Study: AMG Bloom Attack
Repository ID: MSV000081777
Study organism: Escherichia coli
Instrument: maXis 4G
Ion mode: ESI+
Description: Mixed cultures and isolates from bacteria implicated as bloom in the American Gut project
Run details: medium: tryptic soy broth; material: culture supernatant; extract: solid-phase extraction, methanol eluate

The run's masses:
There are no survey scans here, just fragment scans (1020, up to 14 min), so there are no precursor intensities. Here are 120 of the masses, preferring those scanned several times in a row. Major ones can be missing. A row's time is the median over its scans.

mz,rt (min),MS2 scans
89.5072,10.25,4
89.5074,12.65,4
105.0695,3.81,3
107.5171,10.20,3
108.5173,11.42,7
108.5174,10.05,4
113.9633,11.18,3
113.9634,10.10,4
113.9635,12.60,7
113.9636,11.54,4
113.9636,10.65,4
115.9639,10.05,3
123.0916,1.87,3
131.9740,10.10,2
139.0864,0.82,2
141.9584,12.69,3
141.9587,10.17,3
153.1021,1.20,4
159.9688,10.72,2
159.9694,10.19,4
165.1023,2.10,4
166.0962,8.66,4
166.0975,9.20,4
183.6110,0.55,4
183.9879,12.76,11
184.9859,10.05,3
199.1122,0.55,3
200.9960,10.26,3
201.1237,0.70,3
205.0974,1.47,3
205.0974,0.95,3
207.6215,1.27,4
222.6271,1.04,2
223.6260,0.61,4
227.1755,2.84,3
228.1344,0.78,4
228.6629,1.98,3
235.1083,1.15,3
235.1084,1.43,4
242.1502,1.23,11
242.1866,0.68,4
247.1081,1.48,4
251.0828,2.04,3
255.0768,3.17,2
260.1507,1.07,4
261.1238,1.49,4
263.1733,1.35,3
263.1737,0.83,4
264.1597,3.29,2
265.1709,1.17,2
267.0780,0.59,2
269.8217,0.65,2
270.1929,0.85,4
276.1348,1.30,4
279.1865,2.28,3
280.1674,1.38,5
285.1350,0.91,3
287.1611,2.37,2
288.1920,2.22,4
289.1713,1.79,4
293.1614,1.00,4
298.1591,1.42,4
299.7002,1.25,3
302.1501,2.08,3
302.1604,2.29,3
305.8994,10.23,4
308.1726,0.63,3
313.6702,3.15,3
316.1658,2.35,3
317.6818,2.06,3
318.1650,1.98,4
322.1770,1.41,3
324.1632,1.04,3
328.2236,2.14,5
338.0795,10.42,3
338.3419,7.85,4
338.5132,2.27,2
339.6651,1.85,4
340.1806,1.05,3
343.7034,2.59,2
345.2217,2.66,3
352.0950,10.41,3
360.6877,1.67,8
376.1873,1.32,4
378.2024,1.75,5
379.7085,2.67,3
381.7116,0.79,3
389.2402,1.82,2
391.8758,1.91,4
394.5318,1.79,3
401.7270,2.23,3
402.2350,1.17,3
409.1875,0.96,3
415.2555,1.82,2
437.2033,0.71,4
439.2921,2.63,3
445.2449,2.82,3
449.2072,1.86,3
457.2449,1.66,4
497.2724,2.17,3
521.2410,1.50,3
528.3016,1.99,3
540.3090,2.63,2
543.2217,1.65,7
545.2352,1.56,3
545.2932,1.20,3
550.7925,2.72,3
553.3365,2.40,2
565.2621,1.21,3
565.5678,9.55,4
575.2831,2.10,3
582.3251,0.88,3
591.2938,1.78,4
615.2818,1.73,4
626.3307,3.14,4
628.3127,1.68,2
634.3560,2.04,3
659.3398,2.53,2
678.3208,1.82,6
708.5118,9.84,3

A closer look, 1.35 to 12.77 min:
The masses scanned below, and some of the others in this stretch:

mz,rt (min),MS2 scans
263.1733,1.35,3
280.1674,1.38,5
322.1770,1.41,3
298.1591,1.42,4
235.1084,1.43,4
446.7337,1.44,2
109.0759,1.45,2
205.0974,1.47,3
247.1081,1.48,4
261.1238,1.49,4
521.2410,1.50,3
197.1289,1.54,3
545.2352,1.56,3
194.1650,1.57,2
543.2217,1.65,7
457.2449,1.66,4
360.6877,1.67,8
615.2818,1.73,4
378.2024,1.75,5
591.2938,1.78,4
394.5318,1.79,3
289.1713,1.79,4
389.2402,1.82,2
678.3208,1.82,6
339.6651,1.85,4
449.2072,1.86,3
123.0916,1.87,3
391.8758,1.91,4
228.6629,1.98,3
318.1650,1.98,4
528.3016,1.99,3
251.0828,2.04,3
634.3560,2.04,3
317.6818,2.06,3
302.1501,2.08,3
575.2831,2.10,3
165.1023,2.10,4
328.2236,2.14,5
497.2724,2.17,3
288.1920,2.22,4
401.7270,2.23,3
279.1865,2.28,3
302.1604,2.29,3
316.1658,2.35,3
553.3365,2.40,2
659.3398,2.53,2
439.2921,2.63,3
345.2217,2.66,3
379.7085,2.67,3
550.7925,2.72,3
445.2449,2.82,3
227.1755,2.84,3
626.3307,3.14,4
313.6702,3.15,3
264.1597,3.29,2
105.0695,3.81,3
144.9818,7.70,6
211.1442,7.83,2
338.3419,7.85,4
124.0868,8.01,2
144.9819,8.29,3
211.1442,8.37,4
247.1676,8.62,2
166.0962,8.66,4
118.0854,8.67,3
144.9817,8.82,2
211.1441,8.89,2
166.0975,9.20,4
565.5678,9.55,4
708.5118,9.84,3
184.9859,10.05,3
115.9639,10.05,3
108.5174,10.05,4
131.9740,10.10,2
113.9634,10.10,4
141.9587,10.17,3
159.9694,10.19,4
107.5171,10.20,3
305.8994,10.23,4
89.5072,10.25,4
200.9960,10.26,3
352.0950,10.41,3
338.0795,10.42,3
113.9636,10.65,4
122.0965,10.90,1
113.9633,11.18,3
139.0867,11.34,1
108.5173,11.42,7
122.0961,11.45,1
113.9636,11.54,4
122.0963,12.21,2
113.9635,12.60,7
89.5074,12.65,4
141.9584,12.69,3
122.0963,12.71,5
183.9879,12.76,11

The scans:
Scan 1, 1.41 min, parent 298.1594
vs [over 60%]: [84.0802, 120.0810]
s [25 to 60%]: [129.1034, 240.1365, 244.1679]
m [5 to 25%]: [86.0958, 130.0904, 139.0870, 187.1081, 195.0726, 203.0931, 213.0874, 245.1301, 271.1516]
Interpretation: Fragments with one fitting formula: 129.1034 C6H13N2O+, 120.0810 C8H10N+, 86.0958 C5H12N+, 84.0802 C5H10N+. Commonly read as 120.0810 (phenylalanine immonium), 86.0958 (leucine or isoleucine immonium), 84.0802 (lysine or pipecolate immonium), though other structures fit.

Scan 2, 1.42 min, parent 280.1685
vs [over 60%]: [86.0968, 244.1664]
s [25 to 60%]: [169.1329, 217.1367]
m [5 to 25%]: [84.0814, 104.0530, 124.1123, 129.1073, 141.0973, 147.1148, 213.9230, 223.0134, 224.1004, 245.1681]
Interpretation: Fragments with one fitting formula: 124.1123 C8H14N+, 86.0968 C5H12N+, 84.0814 C5H10N+. Commonly read as 86.0968 (leucine or isoleucine immonium), 84.0814 (lysine or pipecolate immonium), though other structures fit. Tentative formulas, best first: C11H26N3O3S+ 0.48.

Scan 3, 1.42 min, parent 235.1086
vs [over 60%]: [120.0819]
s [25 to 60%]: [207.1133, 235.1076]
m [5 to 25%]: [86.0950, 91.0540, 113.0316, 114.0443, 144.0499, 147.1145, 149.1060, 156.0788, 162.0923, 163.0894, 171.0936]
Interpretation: Best ion formula, uncertain: C12H15N2O3+.
Annotated peaks: 91.0540 C7H7+; 120.0819 C8H10N+; 149.1060 C9H13N2+ loss of C3H2O3; 156.0788 C11H10N+ loss of CH5NO3; 162.0923 C10H12NO+ loss of C2H3NO2; 207.1133 C11H15N2O2+ loss of CO; 235.1076 C12H15N2O3+ (precursor)

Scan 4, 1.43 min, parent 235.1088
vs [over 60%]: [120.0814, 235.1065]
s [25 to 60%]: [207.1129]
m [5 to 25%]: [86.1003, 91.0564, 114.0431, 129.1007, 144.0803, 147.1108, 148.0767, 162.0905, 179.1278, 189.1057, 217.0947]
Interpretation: Likely CYCLO(-PHE-SER), O=C1NC(Cc2ccccc2)C(=O)NC1CO or a close isomer (C12H14N2O3, [M+H]+).
Annotated peaks: 120.0814 C8H10N+; 144.0803 C10H10N+ loss of C2H5NO3; 148.0767 C9H10NO+ loss of C3H5NO2; 162.0905 C10H12NO+ loss of C2H3NO2; 207.1129 C11H15N2O2+ loss of CO; 217.0947 C12H13N2O2+ loss of H2O; 235.1065 C12H15N2O3+ (precursor)

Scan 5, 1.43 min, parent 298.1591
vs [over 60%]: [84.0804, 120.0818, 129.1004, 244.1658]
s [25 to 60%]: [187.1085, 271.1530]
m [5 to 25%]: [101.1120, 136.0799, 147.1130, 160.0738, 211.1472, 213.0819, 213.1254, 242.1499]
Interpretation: Fragments with one fitting formula: 84.0804 C5H10N+. Commonly read as 84.0804 (lysine or pipecolate immonium), though other structures fit.

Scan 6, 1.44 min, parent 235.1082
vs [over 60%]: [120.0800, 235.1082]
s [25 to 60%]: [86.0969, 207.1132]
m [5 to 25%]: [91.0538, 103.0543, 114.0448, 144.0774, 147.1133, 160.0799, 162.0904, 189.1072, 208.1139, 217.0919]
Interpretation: [M+H]+ of C12H14N2O3; a weak lead is CYCLO(-PHE-SER), O=C1NC(Cc2ccccc2)C(=O)NC1CO or something close to it.
Annotated peaks: 91.0538 C7H7+; 103.0543 C8H7+; 120.0800 C8H10N+; 162.0904 C10H12NO+ loss of C2H3NO2; 207.1132 C11H15N2O2+ loss of CO; 235.1082 C12H15N2O3+ (precursor)

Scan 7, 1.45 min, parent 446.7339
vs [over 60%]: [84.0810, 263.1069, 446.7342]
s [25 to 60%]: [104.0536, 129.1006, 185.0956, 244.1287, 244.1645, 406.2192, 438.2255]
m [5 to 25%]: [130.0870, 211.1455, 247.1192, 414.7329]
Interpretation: Fragments with one fitting formula: 84.0810 C5H10N+. Commonly read as 84.0810 (lysine or pipecolate immonium), though other structures fit.

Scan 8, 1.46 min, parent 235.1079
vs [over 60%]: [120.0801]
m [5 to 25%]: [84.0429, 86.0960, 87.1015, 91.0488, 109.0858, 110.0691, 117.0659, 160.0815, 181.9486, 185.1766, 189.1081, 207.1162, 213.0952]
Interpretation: C12H15N2O3+; most likely C12H14N2O3 as [M+H]+. No structure assigned.
Annotated peaks: 84.0429 C4H6NO+; 91.0488 C2H7N2O2+; 117.0659 C4H9N2O2+; 120.0801 C8H10N+

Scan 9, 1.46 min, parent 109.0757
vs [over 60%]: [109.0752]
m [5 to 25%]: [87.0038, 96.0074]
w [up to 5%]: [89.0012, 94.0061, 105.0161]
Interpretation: Best ion formula, uncertain: C6H9N2+. This scan alone may not settle the call.

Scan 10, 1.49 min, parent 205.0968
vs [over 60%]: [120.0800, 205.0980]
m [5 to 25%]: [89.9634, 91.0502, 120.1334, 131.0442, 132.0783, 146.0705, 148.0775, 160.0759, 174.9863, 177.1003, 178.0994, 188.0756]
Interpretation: C11H13N2O2+; most likely C11H12N2O2 as [M+H]+. No structure assigned. This scan alone may not settle the call.
Annotated peaks: 91.0502 C2H7N2O2+; 120.0800 C8H10N+ loss of C3H3NO2; 160.0759 C10H10NO+ loss of CH3NO; 177.1003 C10H13N2O+ loss of CO; 205.0980 C11H13N2O2+ (precursor)
Structure candidates for C11H12N2O2 [M+H]+, most likely first: O=C1CNC(=O)C(Cc2ccccc2)N1: 38%; 5-benzyl-1,3-diazinane-4,6-dione, O=C1NCNC(=O)C1Cc1ccccc1: 3%; something else: 59%

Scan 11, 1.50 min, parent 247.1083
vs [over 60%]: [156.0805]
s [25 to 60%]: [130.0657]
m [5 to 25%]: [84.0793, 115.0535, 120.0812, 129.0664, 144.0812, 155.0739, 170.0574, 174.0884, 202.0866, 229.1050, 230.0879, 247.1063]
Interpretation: Best ion formula, uncertain: C13H15N2O3+.
Annotated peaks: 84.0793 C5H10N+; 115.0535 C9H7+; 120.0812 C8H10N+; 129.0664 C5H9N2O2+; 130.0657 C9H8N+; 144.0812 C10H10N+; 156.0805 C11H10N+ loss of C2H5NO3; 202.0866 C12H12NO2+ loss of CH3NO; 247.1063 C13H15N2O3+ (precursor)
Structure candidates for C13H14N2O3 [M+H]+, most likely first: O=C(O)C1Cc2c([nH]c3ccccc23)C(CO)N1: 19%; Hyrtioreticulin C, CC1NC(C(=O)O)Cc2c[nH]c3ccc(O)c1c23: 6%; NC1CCc2cccc3c2N(C1=O)C(C(=O)O)C3: 4%; something else: 71%

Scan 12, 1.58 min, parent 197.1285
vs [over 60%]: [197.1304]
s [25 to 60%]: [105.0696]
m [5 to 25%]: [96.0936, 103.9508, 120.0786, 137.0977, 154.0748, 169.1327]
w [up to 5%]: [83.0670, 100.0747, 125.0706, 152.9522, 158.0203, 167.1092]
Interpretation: Losses from the precursor: CO to 169.1327. Tentative formulas, best first: C10H17N2O2+ 0.28.

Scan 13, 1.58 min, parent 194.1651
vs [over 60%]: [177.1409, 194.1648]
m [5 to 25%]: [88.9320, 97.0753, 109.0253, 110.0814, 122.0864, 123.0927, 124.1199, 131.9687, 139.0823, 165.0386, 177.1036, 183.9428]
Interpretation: Ion formula C11H20N3+; adduct and structure open. This scan alone may not settle the call.

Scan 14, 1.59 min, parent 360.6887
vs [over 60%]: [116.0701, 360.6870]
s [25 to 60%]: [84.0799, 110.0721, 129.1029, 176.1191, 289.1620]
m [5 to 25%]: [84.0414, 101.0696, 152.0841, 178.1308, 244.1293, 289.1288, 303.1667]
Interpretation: Fragments with one fitting formula: 116.0701 C5H10NO2+, 101.0696 C4H9N2O+, 84.0799 C5H10N+. Commonly read as 84.0799 (lysine or pipecolate immonium), though other structures fit.

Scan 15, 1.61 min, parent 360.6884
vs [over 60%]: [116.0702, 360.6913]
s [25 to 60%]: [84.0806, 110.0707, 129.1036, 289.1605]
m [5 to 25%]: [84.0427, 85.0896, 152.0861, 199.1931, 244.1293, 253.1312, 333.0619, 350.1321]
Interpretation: Fragments with one fitting formula: 129.1036 C6H13N2O+, 116.0702 C5H10NO2+, 84.0806 C5H10N+. Commonly read as 84.0806 (lysine or pipecolate immonium), though other structures fit.

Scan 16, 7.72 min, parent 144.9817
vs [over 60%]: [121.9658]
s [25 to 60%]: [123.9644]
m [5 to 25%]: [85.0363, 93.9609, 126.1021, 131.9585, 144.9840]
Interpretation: Likely inorganic or metal-containing ion.

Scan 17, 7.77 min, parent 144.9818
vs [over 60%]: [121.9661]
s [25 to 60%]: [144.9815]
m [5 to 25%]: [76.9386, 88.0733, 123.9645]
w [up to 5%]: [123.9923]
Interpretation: Best ion formula, uncertain: C2H7ClO3P+. Some main peaks are unassigned, so the spectrum may be mixed.

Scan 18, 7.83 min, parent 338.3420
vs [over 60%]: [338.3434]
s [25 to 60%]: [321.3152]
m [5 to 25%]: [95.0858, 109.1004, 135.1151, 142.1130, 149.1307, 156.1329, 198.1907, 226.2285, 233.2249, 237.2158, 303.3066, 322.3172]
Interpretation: Best ion formula, uncertain: C22H44NO+.

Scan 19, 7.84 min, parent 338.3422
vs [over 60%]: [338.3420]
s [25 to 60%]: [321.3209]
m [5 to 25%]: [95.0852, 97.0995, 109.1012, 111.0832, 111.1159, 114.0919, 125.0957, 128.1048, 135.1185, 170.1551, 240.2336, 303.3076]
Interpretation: Ion formula C22H44NO+; adduct and structure open.
Annotated peaks: 95.0852 C7H11+; 97.0995 C7H13+; 109.1012 C8H13+; 111.1159 C8H15+; 114.0919 C6H12NO+; 125.0957 C8H13O+; 170.1551 C10H20NO+; 240.2336 C15H30NO+ loss of C7H14; 338.3420 C22H44NO+ (precursor)

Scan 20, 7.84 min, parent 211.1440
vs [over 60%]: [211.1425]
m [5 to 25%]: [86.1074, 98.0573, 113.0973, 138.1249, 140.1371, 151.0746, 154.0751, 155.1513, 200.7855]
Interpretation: [M+H]+ of C11H18N2O2; a weak lead is Cyclo(proline-leucine), CC(C)CC1NC(=O)C2CCCN2C1=O or something close to it.

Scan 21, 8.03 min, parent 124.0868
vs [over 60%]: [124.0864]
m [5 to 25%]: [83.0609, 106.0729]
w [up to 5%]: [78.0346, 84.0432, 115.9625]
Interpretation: Ion formula C6H10N3+; adduct and structure open. This scan alone may not settle the call.

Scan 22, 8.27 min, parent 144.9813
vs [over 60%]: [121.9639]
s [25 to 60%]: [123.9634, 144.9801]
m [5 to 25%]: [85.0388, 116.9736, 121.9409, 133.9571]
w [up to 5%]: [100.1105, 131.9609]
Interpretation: Likely inorganic or metal-containing ion.

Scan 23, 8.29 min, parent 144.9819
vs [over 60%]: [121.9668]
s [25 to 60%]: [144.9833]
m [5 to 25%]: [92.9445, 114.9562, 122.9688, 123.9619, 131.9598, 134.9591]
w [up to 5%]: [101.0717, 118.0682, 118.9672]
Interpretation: Likely inorganic or metal-containing ion.

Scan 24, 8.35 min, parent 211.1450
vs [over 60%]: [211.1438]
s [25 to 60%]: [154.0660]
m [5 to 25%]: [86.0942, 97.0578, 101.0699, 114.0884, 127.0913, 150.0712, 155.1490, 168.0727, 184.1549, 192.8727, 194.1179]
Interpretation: Ion formula C11H19N2O2+; adduct and structure open. This scan alone may not settle the call.

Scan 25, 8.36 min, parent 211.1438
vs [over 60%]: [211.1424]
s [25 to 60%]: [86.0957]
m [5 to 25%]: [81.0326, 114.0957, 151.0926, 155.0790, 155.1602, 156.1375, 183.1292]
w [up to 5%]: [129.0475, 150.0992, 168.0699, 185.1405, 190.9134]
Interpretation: Ion formula C11H19N2O2+; adduct and structure open. This scan alone may not settle the call.

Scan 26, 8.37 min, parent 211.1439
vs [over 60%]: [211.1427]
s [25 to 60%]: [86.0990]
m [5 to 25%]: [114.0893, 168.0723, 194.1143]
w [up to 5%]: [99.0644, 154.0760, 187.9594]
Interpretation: Best ion formula, uncertain: C11H19N2O2+.

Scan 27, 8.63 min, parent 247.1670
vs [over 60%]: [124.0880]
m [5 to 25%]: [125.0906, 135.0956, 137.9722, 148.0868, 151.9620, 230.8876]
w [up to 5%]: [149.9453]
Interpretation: Ion formula C12H19N6+; adduct and structure open. This scan alone may not settle the call.
Annotated peaks: 124.0880 C6H10N3+; 148.0868 C8H10N3+ loss of C4H9N3

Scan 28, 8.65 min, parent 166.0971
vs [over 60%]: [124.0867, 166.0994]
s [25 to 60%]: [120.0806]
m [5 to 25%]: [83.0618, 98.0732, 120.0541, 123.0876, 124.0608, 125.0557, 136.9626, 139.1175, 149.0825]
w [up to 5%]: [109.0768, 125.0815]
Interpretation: Losses from the precursor: C2H2O to 124.0867, C2H6O to 120.0541. Fragments with one fitting formula: 109.0768 C6H9N2+, 83.0618 C4H7N2+. Tentative formulas, best first: C8H12N3O+ 0.46.

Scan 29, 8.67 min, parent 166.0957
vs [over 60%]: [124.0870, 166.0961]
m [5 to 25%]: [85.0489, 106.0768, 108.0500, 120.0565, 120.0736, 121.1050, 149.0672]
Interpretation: C8H12N3O+; most likely C8H11N3O as [M+H]+. No structure assigned. This scan alone may not settle the call.
Annotated peaks: 124.0870 C6H10N3+ loss of C2H2O; 166.0961 C8H12N3O+ (precursor)
Structure candidates for C8H11N3O [M+H]+, most likely first: N-(4,6-dimethylpyrimidin-2-yl)acetamide, CC(=O)Nc1nc(C)cc(C)n1: 13%; something else: 87%

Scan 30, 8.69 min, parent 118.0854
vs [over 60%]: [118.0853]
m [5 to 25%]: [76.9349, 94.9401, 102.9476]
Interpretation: Ion formula C5H12NO2+; adduct and structure open. This scan alone may not settle the call.

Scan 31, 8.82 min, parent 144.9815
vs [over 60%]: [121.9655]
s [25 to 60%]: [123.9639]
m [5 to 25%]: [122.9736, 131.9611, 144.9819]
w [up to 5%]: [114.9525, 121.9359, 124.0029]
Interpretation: Likely inorganic or metal-containing ion.

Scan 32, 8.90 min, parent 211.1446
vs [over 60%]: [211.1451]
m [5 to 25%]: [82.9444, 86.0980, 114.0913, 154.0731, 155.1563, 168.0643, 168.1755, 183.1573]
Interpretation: Ion formula C11H19N2O2+; adduct and structure open. This scan alone may not settle the call.

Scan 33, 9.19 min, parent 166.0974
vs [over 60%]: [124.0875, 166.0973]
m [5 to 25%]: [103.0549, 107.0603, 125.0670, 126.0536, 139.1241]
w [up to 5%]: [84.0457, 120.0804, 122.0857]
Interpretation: C8H12N3O+; most likely C8H11N3O as [M+H]+. No structure assigned.
Annotated peaks: 84.0457 C4H6NO+ loss of C4H6N2; 107.0603 C6H7N2+ loss of C2H5NO; 124.0875 C6H10N3+ loss of C2H2O; 166.0973 C8H12N3O+ (precursor)
Structure candidates for C8H11N3O [M+H]+, most likely first: N-(4,6-dimethylpyrimidin-2-yl)acetamide, CC(=O)Nc1nc(C)cc(C)n1: 17%; N-(2,5-dimethylpyrimidin-4-yl)acetamide, CC(=O)Nc1nc(C)ncc1C (in silico): 3%; something else: 80%

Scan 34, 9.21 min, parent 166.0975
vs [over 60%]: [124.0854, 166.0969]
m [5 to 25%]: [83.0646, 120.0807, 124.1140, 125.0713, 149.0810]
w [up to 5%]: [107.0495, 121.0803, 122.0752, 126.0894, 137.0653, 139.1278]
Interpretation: C8H12N3O+; most likely C8H11N3O as [M+H]+. No structure assigned.
Annotated peaks: 107.0495 C7H7O+ loss of CH5N3; 124.0854 C6H10N3+ loss of C2H2O; 125.0713 C6H9N2O+ loss of C2H3N; 166.0969 C8H12N3O+ (precursor)

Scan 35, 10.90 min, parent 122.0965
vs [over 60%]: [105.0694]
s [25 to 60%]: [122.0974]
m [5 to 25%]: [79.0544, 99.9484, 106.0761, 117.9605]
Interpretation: Ion formula C8H12N+; adduct and structure open.
Annotated peaks: 79.0544 C6H7+ loss of C2H5N; 105.0694 C8H9+ loss of NH3; 122.0974 C8H12N+ (precursor)

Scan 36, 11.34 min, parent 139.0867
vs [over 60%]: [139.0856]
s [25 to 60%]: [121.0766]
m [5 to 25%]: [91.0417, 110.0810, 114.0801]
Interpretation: C7H11N2O+; most likely C7H10N2O as [M+H]+. No structure assigned.
Annotated peaks: 121.0766 C7H9N2+ loss of H2O; 139.0856 C7H11N2O+ (precursor)
Structure candidates for C7H10N2O [M+H]+, most likely first: (5-cyclopropyl-1H-imidazol-2-yl)methanol, OCc1ncc(C2CC2)[nH]1: 21%; (2-cyclopropyl-1H-imidazol-5-yl)methanol, OCc1cnc(C2CC2)[nH]1: 7%; 6-methyl-6,7-dihydro-5H-pyrrolo[1,2-a]imidazol-7-ol, CC1Cn2ccnc2C1O: 6%; something else: 66%

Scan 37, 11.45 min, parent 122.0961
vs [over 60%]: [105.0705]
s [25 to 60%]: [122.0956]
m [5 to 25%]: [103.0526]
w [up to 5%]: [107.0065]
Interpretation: Ion formula C8H12N+; adduct and structure open. Class: Benzene and substituted derivatives.
Annotated peaks: 105.0705 C8H9+ loss of NH3; 122.0956 C8H12N+ (precursor)

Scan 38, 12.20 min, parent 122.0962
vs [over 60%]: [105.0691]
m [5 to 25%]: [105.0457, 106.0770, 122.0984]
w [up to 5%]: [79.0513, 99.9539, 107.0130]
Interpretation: Ion formula C8H12N+; adduct and structure open.
Annotated peaks: 105.0691 C8H9+ loss of NH3

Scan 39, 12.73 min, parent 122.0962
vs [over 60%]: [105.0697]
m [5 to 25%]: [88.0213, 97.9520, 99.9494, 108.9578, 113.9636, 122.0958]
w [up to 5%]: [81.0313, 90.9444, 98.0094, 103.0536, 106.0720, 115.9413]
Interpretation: Ion formula C8H12N+; adduct and structure open. Class: Benzene and substituted derivatives.
Annotated peaks: 105.0697 C8H9+ loss of NH3; 122.0958 C8H12N+ (precursor)

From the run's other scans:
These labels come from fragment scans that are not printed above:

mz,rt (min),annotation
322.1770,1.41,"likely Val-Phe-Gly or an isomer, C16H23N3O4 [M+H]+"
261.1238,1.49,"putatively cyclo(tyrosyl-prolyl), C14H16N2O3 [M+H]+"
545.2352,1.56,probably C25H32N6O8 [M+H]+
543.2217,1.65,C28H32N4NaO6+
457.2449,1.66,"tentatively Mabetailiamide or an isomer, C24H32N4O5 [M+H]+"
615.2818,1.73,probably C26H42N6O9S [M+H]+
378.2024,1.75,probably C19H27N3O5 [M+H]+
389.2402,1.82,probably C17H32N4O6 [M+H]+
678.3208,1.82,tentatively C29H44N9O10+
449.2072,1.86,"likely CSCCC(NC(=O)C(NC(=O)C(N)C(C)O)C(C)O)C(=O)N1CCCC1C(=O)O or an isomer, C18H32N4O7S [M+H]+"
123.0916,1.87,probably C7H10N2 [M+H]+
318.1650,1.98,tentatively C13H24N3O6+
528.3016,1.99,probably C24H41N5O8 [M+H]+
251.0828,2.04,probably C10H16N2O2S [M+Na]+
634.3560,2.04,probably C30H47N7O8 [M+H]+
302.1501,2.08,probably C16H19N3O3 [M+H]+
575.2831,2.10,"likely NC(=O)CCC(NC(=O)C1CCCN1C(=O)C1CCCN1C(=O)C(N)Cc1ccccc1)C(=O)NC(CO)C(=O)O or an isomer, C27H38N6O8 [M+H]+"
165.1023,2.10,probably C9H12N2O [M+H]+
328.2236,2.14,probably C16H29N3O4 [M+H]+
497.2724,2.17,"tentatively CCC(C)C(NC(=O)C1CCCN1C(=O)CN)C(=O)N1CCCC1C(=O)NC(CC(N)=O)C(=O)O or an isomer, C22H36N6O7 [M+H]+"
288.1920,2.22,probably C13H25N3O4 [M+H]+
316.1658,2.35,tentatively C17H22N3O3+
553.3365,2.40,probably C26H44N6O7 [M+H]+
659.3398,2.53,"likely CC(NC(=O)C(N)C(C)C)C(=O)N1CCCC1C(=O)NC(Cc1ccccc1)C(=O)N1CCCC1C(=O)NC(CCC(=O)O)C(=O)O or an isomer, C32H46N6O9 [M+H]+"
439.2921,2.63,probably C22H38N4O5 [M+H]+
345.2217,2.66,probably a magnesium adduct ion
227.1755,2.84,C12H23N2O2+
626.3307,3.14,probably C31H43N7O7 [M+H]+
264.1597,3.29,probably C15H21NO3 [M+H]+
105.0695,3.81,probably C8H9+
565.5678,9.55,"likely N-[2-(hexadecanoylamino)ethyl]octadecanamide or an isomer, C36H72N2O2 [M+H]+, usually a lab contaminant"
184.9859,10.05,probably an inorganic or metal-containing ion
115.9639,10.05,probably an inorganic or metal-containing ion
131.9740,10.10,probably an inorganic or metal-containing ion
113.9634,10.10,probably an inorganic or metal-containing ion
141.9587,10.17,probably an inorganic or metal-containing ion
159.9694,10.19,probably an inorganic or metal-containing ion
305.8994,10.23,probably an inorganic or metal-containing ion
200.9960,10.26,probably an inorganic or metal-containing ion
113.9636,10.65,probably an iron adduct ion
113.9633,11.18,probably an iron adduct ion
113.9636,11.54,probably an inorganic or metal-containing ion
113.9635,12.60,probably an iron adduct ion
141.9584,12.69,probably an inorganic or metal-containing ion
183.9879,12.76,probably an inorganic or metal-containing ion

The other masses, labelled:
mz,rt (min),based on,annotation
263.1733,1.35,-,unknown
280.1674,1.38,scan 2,unknown
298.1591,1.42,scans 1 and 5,unknown
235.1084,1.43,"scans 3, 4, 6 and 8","likely CYCLO(-PHE-SER) or an isomer, C12H14N2O3 [M+H]+"
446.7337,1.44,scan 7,unknown
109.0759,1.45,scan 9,tentatively C6H9N2+
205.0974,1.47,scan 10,probably C11H12N2O2 [M+H]+
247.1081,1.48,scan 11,tentatively C13H15N2O3+
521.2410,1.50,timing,probably [2M+H]+ of the molecule that gives 261.1238 (putatively cyclo(tyrosyl-prolyl))
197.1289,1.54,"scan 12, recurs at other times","unknown (perhaps background, or a peak's tail)"
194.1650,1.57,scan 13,probably C11H20N3+
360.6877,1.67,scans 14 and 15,unknown
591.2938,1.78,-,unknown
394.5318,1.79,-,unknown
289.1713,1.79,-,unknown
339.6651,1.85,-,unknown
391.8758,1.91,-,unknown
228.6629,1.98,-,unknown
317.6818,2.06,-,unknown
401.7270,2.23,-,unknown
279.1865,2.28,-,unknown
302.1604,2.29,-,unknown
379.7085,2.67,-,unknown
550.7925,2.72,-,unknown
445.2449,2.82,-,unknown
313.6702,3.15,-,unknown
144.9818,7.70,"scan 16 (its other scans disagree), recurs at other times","probably an inorganic or metal-containing ion (perhaps background, or a peak's tail)"
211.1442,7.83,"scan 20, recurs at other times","tentatively Cyclo(proline-leucine) or an isomer, C11H18N2O2 [M+H]+ (perhaps background, or a peak's tail)"
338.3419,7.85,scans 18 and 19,tentatively C22H44NO+
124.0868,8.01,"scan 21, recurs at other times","probably C6H10N3+ (perhaps background, or a peak's tail)"
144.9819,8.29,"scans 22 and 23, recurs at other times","probably an inorganic or metal-containing ion (perhaps background, or a peak's tail)"
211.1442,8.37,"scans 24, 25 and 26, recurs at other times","probably C11H19N2O2+ (perhaps background, or a peak's tail)"
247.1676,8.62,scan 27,probably C12H19N6+
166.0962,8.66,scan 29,probably C8H11N3O [M+H]+
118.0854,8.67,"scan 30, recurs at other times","probably C5H12NO2+ (perhaps background, or a peak's tail)"
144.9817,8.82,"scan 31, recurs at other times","probably an inorganic or metal-containing ion (perhaps background, or a peak's tail)"
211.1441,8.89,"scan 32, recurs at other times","probably C11H19N2O2+ (perhaps background, or a peak's tail)"
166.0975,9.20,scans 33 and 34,probably C8H11N3O [M+H]+
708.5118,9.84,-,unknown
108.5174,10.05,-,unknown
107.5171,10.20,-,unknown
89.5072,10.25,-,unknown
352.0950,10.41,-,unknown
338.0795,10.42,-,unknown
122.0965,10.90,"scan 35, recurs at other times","C8H12N+ (perhaps background, or a peak's tail)"
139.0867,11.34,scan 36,probably C7H10N2O [M+H]+
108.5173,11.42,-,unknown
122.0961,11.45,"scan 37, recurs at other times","C8H12N+ (perhaps background, or a peak's tail)"
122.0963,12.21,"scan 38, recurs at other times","C8H12N+ (perhaps background, or a peak's tail)"
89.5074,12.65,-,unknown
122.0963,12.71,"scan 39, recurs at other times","C8H12N+ (perhaps background, or a peak's tail)"

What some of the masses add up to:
- At 1.49 min, 2 masses probably come from one molecule, putatively cyclo(tyrosyl-prolyl) (C14H16N2O3): 261.1238 [M+H]+ and 521.2410 [2M+H]+.